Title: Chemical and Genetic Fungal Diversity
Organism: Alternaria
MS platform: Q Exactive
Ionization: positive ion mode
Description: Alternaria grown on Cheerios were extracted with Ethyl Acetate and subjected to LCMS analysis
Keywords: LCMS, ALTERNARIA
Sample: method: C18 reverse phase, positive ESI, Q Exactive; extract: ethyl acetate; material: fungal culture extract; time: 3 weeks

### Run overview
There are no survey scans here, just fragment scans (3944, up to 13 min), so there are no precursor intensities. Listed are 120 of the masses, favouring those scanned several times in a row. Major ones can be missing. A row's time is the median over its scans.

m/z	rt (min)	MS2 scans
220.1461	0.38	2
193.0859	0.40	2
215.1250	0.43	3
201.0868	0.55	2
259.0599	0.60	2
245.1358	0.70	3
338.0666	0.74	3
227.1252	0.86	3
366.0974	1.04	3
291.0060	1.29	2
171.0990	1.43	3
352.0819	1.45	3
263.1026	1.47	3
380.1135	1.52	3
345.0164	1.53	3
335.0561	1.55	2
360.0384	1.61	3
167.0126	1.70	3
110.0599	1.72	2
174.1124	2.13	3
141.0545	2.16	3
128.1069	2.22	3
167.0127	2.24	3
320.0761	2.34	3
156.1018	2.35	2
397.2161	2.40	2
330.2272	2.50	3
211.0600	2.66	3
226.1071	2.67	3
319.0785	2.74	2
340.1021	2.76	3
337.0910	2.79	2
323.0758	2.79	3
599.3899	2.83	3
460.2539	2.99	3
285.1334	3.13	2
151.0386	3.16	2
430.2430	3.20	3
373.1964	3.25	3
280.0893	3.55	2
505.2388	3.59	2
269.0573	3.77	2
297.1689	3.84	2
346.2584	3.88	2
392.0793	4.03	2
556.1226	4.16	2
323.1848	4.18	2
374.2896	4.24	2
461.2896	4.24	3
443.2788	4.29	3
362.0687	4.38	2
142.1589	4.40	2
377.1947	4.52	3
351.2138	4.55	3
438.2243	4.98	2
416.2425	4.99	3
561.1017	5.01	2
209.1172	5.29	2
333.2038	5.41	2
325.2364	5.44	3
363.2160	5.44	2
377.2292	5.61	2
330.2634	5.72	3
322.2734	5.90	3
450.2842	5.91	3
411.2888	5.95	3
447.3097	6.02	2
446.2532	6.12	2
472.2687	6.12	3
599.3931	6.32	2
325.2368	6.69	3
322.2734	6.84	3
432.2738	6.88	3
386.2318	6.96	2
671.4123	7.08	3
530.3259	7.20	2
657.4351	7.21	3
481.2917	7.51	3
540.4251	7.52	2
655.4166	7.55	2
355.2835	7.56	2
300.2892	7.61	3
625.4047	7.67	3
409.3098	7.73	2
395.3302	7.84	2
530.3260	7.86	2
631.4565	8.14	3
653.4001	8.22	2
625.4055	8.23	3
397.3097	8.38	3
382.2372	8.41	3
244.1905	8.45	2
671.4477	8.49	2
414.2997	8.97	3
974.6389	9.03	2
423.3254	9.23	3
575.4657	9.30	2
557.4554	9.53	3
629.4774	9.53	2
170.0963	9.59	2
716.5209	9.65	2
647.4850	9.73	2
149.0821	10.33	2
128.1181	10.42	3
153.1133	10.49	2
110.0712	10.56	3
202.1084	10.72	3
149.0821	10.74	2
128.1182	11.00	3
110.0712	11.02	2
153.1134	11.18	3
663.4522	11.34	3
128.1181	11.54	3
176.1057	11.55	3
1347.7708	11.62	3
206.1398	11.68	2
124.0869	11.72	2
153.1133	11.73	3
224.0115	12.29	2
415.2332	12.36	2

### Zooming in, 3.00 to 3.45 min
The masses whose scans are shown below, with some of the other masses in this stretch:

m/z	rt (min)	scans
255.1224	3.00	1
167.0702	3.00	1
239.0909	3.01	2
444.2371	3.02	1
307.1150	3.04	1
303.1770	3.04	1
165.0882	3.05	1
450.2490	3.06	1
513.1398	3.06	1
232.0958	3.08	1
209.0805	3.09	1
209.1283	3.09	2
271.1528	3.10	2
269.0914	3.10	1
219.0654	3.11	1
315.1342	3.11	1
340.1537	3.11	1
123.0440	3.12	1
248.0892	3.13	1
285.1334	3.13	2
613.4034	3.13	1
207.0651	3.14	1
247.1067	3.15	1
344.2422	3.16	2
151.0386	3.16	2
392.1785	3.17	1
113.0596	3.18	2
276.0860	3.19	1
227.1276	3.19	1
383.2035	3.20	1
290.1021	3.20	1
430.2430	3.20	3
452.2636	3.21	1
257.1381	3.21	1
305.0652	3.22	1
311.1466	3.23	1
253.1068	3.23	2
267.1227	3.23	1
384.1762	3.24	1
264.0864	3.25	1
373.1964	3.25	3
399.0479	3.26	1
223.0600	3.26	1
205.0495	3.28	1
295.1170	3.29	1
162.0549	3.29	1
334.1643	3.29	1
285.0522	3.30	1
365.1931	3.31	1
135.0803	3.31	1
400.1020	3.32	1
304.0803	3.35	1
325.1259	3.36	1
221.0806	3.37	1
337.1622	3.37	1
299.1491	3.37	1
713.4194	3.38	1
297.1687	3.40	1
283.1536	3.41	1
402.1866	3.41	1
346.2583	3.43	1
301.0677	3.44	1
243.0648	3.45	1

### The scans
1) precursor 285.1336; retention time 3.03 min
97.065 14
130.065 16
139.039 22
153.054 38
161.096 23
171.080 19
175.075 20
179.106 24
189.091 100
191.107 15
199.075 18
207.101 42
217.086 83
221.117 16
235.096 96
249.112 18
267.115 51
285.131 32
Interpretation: Likely formula C14H20O6 ([M+H]+, ion C14H21O6+). (p = 0.96).
Peak assignments:
  285.131 C14H21O6+ precursor
  249.112 C14H17O4+ (loss of 2 H2O)
  235.096 C13H15O4+
  221.117 C13H17O3+ (loss of CH2O2 + H2O)
  217.086 C13H13O3+
  207.101 C12H15O3+ (loss of C2H6O3)
  199.075 C13H11O2+
  191.107 C12H15O2+ (loss of C2H6O4)
  189.091 C12H13O2+
  179.106 C11H15O2+ (loss of C3H6O4)
  175.075 C11H11O2+
  171.080 C12H11O+
  161.096 C11H13O+ (loss of C3H8O5)
  153.054 C8H9O3+ (loss of C6H12O3)
  139.039 C7H7O3+ (loss of C7H14O3)
  97.065 C6H9O+ (loss of C8H12O5)

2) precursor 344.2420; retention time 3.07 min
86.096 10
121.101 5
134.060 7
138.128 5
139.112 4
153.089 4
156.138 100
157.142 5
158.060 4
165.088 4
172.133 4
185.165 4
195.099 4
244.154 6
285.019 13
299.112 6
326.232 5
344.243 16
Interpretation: Ion formula probably C18H34NO5+. A better scan would help confirm this. (p = 0.57).
Peak assignments:
  344.243 C18H34NO5+ precursor
  326.232 C18H32NO4+ (loss of H2O)
  244.154 C12H22NO4+ (loss of C6H12O)
  172.133 C9H18NO2+ (loss of C9H16O3)
  158.060 C10H8NO+
  156.138 C9H18NO+ (loss of C9H16O4)
  138.128 C9H16N+
  134.060 C8H8NO+
  86.096 C5H12N+

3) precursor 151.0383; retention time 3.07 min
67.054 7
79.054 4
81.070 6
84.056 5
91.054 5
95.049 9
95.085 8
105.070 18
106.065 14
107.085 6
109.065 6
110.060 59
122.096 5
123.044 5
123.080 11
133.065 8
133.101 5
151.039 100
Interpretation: Ion formula probably C8H7O3+. A better scan would help confirm this.

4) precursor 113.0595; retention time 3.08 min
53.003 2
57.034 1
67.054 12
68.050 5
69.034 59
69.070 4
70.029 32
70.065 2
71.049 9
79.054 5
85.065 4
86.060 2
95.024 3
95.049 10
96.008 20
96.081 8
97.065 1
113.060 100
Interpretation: Composition C6H9O2+; not identified further. May be an in-source fragment. (p = 1.00).
Peak assignments:
  113.060 C6H9O2+ precursor
  95.049 C6H7O+ (loss of H2O)
  85.065 C5H9O+ (loss of CO)
  71.049 C4H7O+ (loss of C2H2O)
  69.070 C5H9+ (loss of CO2)
  69.034 C4H5O+ (loss of C2H4O)
  67.054 C5H7+ (loss of CH2O2)

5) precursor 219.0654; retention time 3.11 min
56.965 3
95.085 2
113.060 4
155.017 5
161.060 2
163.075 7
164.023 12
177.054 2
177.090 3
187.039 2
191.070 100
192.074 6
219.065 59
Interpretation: Composition C12H11O4+; not identified further. A better scan would help confirm this. (p = 0.95).
Peak assignments:
  219.065 C12H11O4+ precursor
  191.070 C11H11O3+ (loss of CO)
  163.075 C10H11O2+ (loss of C2O2)

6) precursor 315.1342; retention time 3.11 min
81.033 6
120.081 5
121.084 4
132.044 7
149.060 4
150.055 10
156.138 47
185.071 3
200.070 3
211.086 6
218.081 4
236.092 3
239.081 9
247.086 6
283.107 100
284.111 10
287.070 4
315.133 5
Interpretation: Ion formula probably C17H19N2O4+. (p = 0.72).
Peak assignments:
  315.133 C17H19N2O4+ precursor
  283.107 C16H15N2O3+ (loss of CH4O)
  247.086 C16H11N2O+
  239.081 C14H11N2O2+ (loss of C3H8O2)
  211.086 C13H11N2O+ (loss of C4H8O3)
  150.055 C8H8NO2+ (loss of C9H11NO2)
  132.044 C8H6NO+ (loss of C9H13NO3)
  120.081 C8H10N+ (loss of C9H9NO4)
  81.033 C5H5O+

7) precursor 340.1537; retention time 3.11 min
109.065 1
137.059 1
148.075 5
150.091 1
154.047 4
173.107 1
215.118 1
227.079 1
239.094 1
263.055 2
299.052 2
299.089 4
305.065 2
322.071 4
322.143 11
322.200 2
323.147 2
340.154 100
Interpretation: Composition C20H22NO4+; not identified further.

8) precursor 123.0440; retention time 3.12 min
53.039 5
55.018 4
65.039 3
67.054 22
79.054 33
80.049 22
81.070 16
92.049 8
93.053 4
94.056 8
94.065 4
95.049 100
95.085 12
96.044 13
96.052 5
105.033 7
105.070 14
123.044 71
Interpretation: Ion formula probably C7H7O2+. (p = 0.77).
Peak assignments:
  123.044 C7H7O2+ precursor
  105.033 C7H5O+ (loss of H2O)
  95.049 C6H7O+ (loss of CO)
  79.054 C6H7+ (loss of CO2)
  67.054 C5H7+ (loss of C2O2)
  55.018 C3H3O+ (loss of C4H4O)
  53.039 C4H5+ (loss of C3H2O2)

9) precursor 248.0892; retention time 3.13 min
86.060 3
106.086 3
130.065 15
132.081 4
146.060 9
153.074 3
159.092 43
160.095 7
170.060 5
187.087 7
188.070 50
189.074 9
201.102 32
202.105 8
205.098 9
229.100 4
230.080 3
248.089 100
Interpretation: Ion formula probably C11H15NNaO4+. A better scan would help confirm this.

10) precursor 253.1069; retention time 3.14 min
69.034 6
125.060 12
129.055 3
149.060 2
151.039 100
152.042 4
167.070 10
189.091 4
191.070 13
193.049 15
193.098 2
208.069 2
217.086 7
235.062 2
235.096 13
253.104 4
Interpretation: Likely formula C13H16O5 ([M+H]+, ion C13H17O5+). (p = 1.00). Class: Organooxygen compounds.
Peak assignments:
  235.096 C13H15O4+ (loss of H2O)
  217.086 C13H13O3+ (loss of 2 H2O)
  193.049 C10H9O4+ (loss of C3H8O)
  191.070 C11H11O3+ (loss of C2H6O2)
  167.070 C9H11O3+ (loss of C4H6O2)
  151.039 C8H7O3+ (loss of C5H10O2)
  125.060 C7H9O2+ (loss of C6H8O3)
  69.034 C4H5O+ (loss of C9H12O4)

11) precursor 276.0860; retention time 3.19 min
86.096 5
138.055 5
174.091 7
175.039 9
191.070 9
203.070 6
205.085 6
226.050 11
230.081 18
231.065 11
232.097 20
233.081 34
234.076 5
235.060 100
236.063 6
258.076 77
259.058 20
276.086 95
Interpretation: Composition C14H14NO5+; not identified further. (p = 0.99).
Peak assignments:
  276.086 C14H14NO5+ precursor
  258.076 C14H12NO4+ (loss of H2O)
  235.060 C12H11O5+ (loss of C2H3N)
  234.076 C12H12NO4+ (loss of C2H2O)
  233.081 C13H13O4+ (loss of HNCO)
  232.097 C13H14NO3+ (loss of CO2)
  231.065 C13H11O4+ (loss of CH3NO)
  230.081 C13H12NO3+ (loss of CH2O2)
  226.050 C13H8NO3+
  205.085 C12H13O3+ (loss of C2HNO2)
  203.070 C12H11O3+ (loss of C2H3NO2)
  191.070 C11H11O3+ (loss of C3H3NO2)
  175.039 C10H7O3+ (loss of C4H7NO2)
  174.091 C11H12NO+ (loss of C3H2O4)
  138.055 C7H8NO2+ (loss of C7H6O3)

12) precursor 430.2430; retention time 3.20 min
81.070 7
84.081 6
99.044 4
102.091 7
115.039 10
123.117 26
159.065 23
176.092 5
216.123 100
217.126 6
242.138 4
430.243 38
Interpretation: Likely COC(=O)CCC(=O)OCCN1C(C)(C)CC(OC(=O)CCC(=O)OC)CC1(C)C (C21H35NO8, [M+H]+). (p = 0.78).
Peak assignments:
  430.243 C21H36NO8+ precursor
  242.138 C12H20NO4+ (loss of C9H16O4)
  216.123 C10H18NO4+
  176.092 C7H14NO4+
  159.065 C7H11O4+
  123.117 C9H15+
  115.039 C5H7O3+
  102.091 C5H12NO+
  84.081 C5H10N+ tetrahydropyridinium (piperidine type)
  81.070 C6H9+
Candidates for C21H35NO8 [M+H]+, with the chance of each:
  0.78 COC(=O)CCC(=O)OCCN1C(C)(C)CC(OC(=O)CCC(=O)OC)CC1(C)C
  0.22 something else

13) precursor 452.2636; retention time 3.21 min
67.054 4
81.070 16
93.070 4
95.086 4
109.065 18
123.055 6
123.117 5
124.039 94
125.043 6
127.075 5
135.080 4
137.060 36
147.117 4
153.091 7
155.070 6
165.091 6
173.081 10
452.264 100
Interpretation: Ion formula probably C24H38NO7+. (p = 0.63).
Peak assignments:
  452.264 C24H38NO7+ precursor
  173.081 C8H13O4+
  165.091 C10H13O2+
  155.070 C8H11O3+
  153.091 C9H13O2+
  147.117 C11H15+
  137.060 C8H9O2+
  135.080 C9H11O+
  127.075 C7H11O2+
  124.039 C6H6NO2+
  123.117 C9H15+
  109.065 C7H9O+
  95.086 C7H11+
  93.070 C7H9+
  81.070 C6H9+
  67.054 C5H7+

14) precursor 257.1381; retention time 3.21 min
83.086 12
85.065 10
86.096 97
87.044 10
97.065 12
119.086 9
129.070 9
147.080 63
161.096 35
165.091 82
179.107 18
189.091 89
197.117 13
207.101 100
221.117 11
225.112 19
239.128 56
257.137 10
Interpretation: Losses from the precursor: H2O to 239.128, CH4O to 225.112, 2 H2O to 221.117, C2H4O2 to 197.117. Low-mass fragments fit 119.086 C9H11+, 97.065 C6H9O+, 87.044 C4H7O2+, 86.096 C5H12N+, 85.065 C5H9O+, 83.086 C6H11+.

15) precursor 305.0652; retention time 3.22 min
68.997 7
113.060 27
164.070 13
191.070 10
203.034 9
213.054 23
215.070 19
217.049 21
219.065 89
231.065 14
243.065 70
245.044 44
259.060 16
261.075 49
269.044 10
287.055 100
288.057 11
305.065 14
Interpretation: Likely formula C15H12O7 ([M+H]+, ion C15H13O7+). (p = 0.88).
Peak assignments:
  305.065 C15H13O7+ precursor
  287.055 C15H11O6+ (loss of H2O)
  269.044 C15H9O5+ (loss of 2 H2O)
  261.075 C14H13O5+ (loss of CO2)
  259.060 C14H11O5+ (loss of CH2O2)
  245.044 C13H9O5+ (loss of C2H4O2)
  243.065 C14H11O4+ (loss of CH2O3)
  231.065 C13H11O4+ (loss of C2H2O3)
  219.065 C12H11O4+ (loss of C3H2O3)
  217.049 C12H9O4+ (loss of C3H4O3)
  215.070 C13H11O3+ (loss of C2H2O4)
  213.054 C13H9O3+ (loss of C2H4O4)
  203.034 C11H7O4+ (loss of C4H6O3)
  191.070 C11H11O3+ (loss of C4H2O4)
  68.997 C3HO2+

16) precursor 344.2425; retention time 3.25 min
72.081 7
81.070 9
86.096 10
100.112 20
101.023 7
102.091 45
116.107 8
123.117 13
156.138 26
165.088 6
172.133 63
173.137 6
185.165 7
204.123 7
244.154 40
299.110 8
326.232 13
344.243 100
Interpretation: Ion formula probably C18H34NO5+. (p = 0.82).
Peak assignments:
  344.243 C18H34NO5+ precursor
  326.232 C18H32NO4+ (loss of H2O)
  244.154 C12H22NO4+ (loss of C6H12O)
  204.123 C9H18NO4+ (loss of C9H16O)
  172.133 C9H18NO2+ (loss of C9H16O3)
  156.138 C9H18NO+ (loss of C9H16O4)
  123.117 C9H15+
  116.107 C6H14NO+
  102.091 C5H12NO+
  101.023 C4H5O3+
  100.112 C6H14N+
  86.096 C5H12N+
  81.070 C6H9+
  72.081 C4H10N+

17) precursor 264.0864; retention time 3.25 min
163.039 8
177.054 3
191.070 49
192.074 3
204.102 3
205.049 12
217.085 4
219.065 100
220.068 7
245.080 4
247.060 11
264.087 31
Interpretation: Ion formula probably C13H14NO5+. (p = 0.76).
Peak assignments:
  264.087 C13H14NO5+ precursor
  247.060 C13H11O5+ (loss of NH3)
  219.065 C12H11O4+ (loss of CH3NO)
  205.049 C11H9O4+ (loss of C2H5NO)
  191.070 C11H11O3+ (loss of C2H3NO2)
  163.039 C9H7O3+ (loss of C4H7NO2)

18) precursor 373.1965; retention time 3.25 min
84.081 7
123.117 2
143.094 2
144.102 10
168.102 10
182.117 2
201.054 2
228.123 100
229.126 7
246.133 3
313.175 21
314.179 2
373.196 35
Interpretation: Ion formula probably C17H29N2O7+. (p = 0.51).
Peak assignments:
  373.196 C17H29N2O7+ precursor
  313.175 C15H25N2O5+ (loss of C2H4O2)
  228.123 C11H18NO4+ (loss of C6H11NO3)
  168.102 C9H14NO2+
  144.102 C7H14NO2+
  84.081 C5H10N+

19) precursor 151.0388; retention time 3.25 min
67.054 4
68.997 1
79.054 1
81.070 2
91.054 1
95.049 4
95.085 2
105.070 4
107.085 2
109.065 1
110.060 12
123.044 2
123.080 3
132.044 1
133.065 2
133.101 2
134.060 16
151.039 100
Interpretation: Composition C8H7O3+; not identified further. A better scan would help confirm this.

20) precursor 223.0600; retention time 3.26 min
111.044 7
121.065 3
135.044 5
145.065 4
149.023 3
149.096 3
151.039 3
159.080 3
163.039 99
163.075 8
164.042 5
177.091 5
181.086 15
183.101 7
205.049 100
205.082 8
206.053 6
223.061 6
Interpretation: Likely formula C11H10O5 ([M+H]+, ion C11H11O5+). (p = 0.82).
Peak assignments:
  223.061 C11H11O5+ precursor
  205.049 C11H9O4+ (loss of H2O)
  163.039 C9H7O3+ (loss of C2H4O2)
  135.044 C8H7O2+ (loss of C3H4O3)
  111.044 C6H7O2+ (loss of C5H4O3)
Candidates for C11H10O5 [M+H]+, with the chance of each:
  0.15 2-(5-methoxy-3-oxo-1H-2-benzofuran-1-yl)acetic acid, COc1ccc2c(c1)C(=O)OC2CC(=O)O
  0.07 2-hydroxy-5-(3-oxobutanoyl)benzoic acid, CC(=O)CC(=O)c1ccc(O)c(C(=O)O)c1
  0.78 something else

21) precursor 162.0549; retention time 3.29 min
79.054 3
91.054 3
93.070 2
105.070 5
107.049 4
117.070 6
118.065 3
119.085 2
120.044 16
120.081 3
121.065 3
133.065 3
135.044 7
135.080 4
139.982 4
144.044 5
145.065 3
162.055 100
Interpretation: Composition C9H8NO2+; not identified further. (p = 0.96).
Peak assignments:
  162.055 C9H8NO2+ precursor
  144.044 C9H6NO+ (loss of H2O)
  135.044 C8H7O2+ (loss of HCN)
  120.044 C7H6NO+ (loss of C2H2O)
  118.065 C8H8N+ (loss of CO2)
  107.049 C7H7O+ (loss of C2HNO)
  91.054 C7H7+ (loss of C2HNO2)
  79.054 C6H7+ (loss of C3HNO2)

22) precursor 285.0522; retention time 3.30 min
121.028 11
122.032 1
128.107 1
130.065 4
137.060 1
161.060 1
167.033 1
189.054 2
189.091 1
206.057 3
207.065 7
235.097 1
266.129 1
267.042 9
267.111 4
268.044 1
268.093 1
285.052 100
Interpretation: Ranked ion formulas (unconfirmed): C12H14O6P+ 0.62; C13H14ClO5+ 0.33. If right, neutral C12H13O6P, [M+H]+. Under C12H14O6P+: assigned ions: 267.042 C12H12O5P+, 189.091 C12H13O2+, 189.054 C11H9O3+, 161.060 C10H9O2+, 137.060 C8H9O2+, 121.028 C7H5O2+. Losses from the precursor: H2O to 267.042.

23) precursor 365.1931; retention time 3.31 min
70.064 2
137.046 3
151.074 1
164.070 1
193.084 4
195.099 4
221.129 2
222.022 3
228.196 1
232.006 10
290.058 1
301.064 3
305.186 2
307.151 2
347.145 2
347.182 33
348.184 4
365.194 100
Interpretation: Likely formula C18H30O6 ([M+Na]+, ion C18H30NaO6+). (p = 0.96).
Peak assignments:
  365.194 C18H30NaO6+ precursor
  347.182 C18H28NaO5+ (loss of H2O)
  307.151 C15H24NaO5+ (loss of C3H6O)
  195.099 C9H16NaO3+ (loss of C9H14O3)
  193.084 C9H14NaO3+ (loss of C9H16O3)
  151.074 C9H11O2+

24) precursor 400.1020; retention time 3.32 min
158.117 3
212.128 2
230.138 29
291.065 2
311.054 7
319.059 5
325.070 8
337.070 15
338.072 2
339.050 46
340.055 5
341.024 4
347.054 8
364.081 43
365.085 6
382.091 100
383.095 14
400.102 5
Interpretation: Likely formula C20H17NO8 ([M+H]+, ion C20H18NO8+). (p = 0.95).
Peak assignments:
  400.102 C20H18NO8+ precursor
  382.091 C20H16NO7+ (loss of H2O)
  364.081 C20H14NO6+ (loss of 2 H2O)
  347.054 C20H11O6+ (loss of 2 H2O + NH3)
  339.050 C18H11O7+ (loss of C2H7NO)
  337.070 C19H13O6+ (loss of CH5NO2)
  325.070 C18H13O6+ (loss of C2H5NO2)
  319.059 C19H11O5+
  311.054 C17H11O6+ (loss of C3H7NO2)

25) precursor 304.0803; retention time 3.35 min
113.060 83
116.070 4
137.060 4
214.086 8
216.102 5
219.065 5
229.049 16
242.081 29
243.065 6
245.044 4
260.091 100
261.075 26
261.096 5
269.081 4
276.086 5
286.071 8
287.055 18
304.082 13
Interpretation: Ion formula probably C15H14NO6+. (p = 0.68).
Peak assignments:
  304.082 C15H14NO6+ precursor
  287.055 C15H11O6+ (loss of NH3)
  286.071 C15H12NO5+ (loss of H2O)
  276.086 C14H14NO5+ (loss of CO)
  261.075 C14H13O5+ (loss of HNCO)
  260.091 C14H14NO4+ (loss of CO2)
  243.065 C14H11O4+ (loss of CH3NO2)
  242.081 C14H12NO3+ (loss of CH2O3)
  229.049 C13H9O4+ (loss of C2H5NO2)
  219.065 C12H11O4+ (loss of C3H3NO2)
  216.102 C13H14NO2+ (loss of C2O4)
  214.086 C13H12NO2+ (loss of C2H2O4)
  137.060 C8H9O2+ (loss of C7H5NO4)
  113.060 C6H9O2+ (loss of C9H5NO4)

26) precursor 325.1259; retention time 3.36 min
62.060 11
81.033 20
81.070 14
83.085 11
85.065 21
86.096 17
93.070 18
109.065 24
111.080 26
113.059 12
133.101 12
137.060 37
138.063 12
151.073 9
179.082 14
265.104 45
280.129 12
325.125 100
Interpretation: Losses from the precursor: C2H4O2 to 265.104. Low-mass fragments fit 137.060 C8H9O2+, 133.101 C10H13+, 113.059 C6H9O2+, 111.080 C7H11O+, 109.065 C7H9O+, 93.070 C7H9+, 86.096 C5H12N+, 85.065 C5H9O+, 83.085 C6H11+, 81.070 C6H9+, 81.033 C5H5O+, 62.060 C2H8NO+.

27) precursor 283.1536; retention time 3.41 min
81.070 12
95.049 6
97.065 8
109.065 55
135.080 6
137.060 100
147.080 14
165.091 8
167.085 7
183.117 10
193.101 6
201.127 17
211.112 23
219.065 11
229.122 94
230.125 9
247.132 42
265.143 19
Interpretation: Composition C15H23O5+; not identified further. (p = 0.99).
Peak assignments:
  265.143 C15H21O4+ (loss of H2O)
  247.132 C15H19O3+ (loss of 2 H2O)
  229.122 C15H17O2+ (loss of 3 H2O)
  211.112 C15H15O+
  201.127 C14H17O+
  193.101 C15H13+
  183.117 C14H15+
  167.085 C13H11+
  165.091 C10H13O2+ (loss of C5H10O3)
  147.080 C10H11O+ (loss of C5H12O4)
  137.060 C8H9O2+ (loss of C7H14O3)
  135.080 C9H11O+ (loss of C6H12O4)
  109.065 C7H9O+ (loss of C8H14O4)
  97.065 C6H9O+ (loss of C9H14O4)
  95.049 C6H7O+ (loss of C9H16O4)
  81.070 C6H9+

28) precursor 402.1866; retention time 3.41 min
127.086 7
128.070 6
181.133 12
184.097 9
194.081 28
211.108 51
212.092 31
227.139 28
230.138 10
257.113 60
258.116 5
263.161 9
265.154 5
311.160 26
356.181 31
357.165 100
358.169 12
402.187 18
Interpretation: Likely formula C17H27N3O8 ([M+H]+, ion C17H28N3O8+). (p = 0.85).
Peak assignments:
  402.187 C17H28N3O8+ precursor
  357.165 C16H25N2O7+ (loss of CH3NO)
  356.181 C16H26N3O6+ (loss of CH2O2)
  311.160 C15H23N2O5+ (loss of C2H5NO3)
  265.154 C14H21N2O3+ (loss of C3H7NO5)
  257.113 C11H17N2O5+ (loss of C6H11NO3)
  230.138 C11H20NO4+ (loss of C6H8N2O4)
  227.139 C11H19N2O3+ (loss of C6H9NO5)
  212.092 C10H14NO4+ (loss of C7H14N2O4)
  211.108 C10H15N2O3+ (loss of C7H13NO5)
  194.081 C10H12NO3+
  184.097 C9H14NO3+
  181.133 C10H17N2O+
  128.070 C6H10NO2+
  127.086 C6H11N2O+

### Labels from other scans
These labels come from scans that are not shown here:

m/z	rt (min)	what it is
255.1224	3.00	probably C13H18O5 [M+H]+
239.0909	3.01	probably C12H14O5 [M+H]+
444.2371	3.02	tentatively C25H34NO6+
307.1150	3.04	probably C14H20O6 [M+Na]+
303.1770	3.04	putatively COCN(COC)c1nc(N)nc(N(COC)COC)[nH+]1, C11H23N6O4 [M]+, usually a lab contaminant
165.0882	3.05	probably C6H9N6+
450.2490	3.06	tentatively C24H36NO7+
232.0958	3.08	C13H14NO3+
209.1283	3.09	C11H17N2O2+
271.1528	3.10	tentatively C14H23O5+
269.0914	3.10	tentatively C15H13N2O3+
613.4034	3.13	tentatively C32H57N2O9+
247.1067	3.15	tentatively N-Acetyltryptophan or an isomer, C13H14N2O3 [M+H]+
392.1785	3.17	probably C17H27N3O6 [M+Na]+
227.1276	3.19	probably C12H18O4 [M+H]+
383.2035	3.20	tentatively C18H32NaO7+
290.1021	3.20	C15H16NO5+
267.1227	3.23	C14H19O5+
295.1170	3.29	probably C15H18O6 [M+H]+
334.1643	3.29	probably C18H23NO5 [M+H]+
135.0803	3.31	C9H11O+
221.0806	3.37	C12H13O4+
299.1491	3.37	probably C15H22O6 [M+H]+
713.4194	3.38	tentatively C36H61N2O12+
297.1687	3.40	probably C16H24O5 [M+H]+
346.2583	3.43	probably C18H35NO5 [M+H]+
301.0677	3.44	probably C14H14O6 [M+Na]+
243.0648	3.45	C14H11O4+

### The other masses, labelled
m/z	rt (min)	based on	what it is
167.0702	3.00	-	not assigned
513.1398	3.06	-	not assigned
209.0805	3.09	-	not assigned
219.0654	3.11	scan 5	probably C12H11O4+
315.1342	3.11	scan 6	tentatively C17H19N2O4+
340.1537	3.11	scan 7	probably C20H22NO4+
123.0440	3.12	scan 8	tentatively C7H7O2+
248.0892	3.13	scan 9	tentatively C11H15NNaO4+
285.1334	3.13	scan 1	probably C14H20O6 [M+H]+
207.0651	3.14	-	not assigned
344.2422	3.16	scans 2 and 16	tentatively C18H34NO5+
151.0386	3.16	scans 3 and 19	tentatively C8H7O3+
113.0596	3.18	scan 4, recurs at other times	C6H9O2+ (perhaps background, or a peak's tail)
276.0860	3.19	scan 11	C14H14NO5+
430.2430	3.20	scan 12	likely COC(=O)CCC(=O)OCCN1C(C)(C)CC(OC(=O)CCC(=O)OC)CC1(C)C, C21H35NO8 [M+H]+, usually a lab contaminant
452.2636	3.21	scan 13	tentatively C24H38NO7+
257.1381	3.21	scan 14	not assigned
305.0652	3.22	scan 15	probably C15H12O7 [M+H]+
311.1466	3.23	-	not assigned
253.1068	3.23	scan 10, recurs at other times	probably C13H16O5 [M+H]+ (perhaps background, or a peak's tail)
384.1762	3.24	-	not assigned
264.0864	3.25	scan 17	tentatively C13H14NO5+
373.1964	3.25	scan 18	tentatively C17H29N2O7+
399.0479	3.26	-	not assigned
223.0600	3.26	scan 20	probably C11H10O5 [M+H]+
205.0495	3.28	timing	probably [M+H-H2O]+ of the molecule that gives 223.0600 (C11H10O5)
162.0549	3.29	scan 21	C9H8NO2+
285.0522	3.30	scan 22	not assigned
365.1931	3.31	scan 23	probably C18H30O6 [M+Na]+
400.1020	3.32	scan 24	probably C20H17NO8 [M+H]+
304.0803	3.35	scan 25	tentatively C15H14NO6+
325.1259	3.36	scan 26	not assigned
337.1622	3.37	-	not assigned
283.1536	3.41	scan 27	C15H23O5+
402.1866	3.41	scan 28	probably C17H27N3O8 [M+H]+

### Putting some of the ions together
- At 3.26 min, 2 masses probably come from one molecule, C11H10O5: 223.0600 [M+H]+ and 205.0495 [M+H-H2O]+.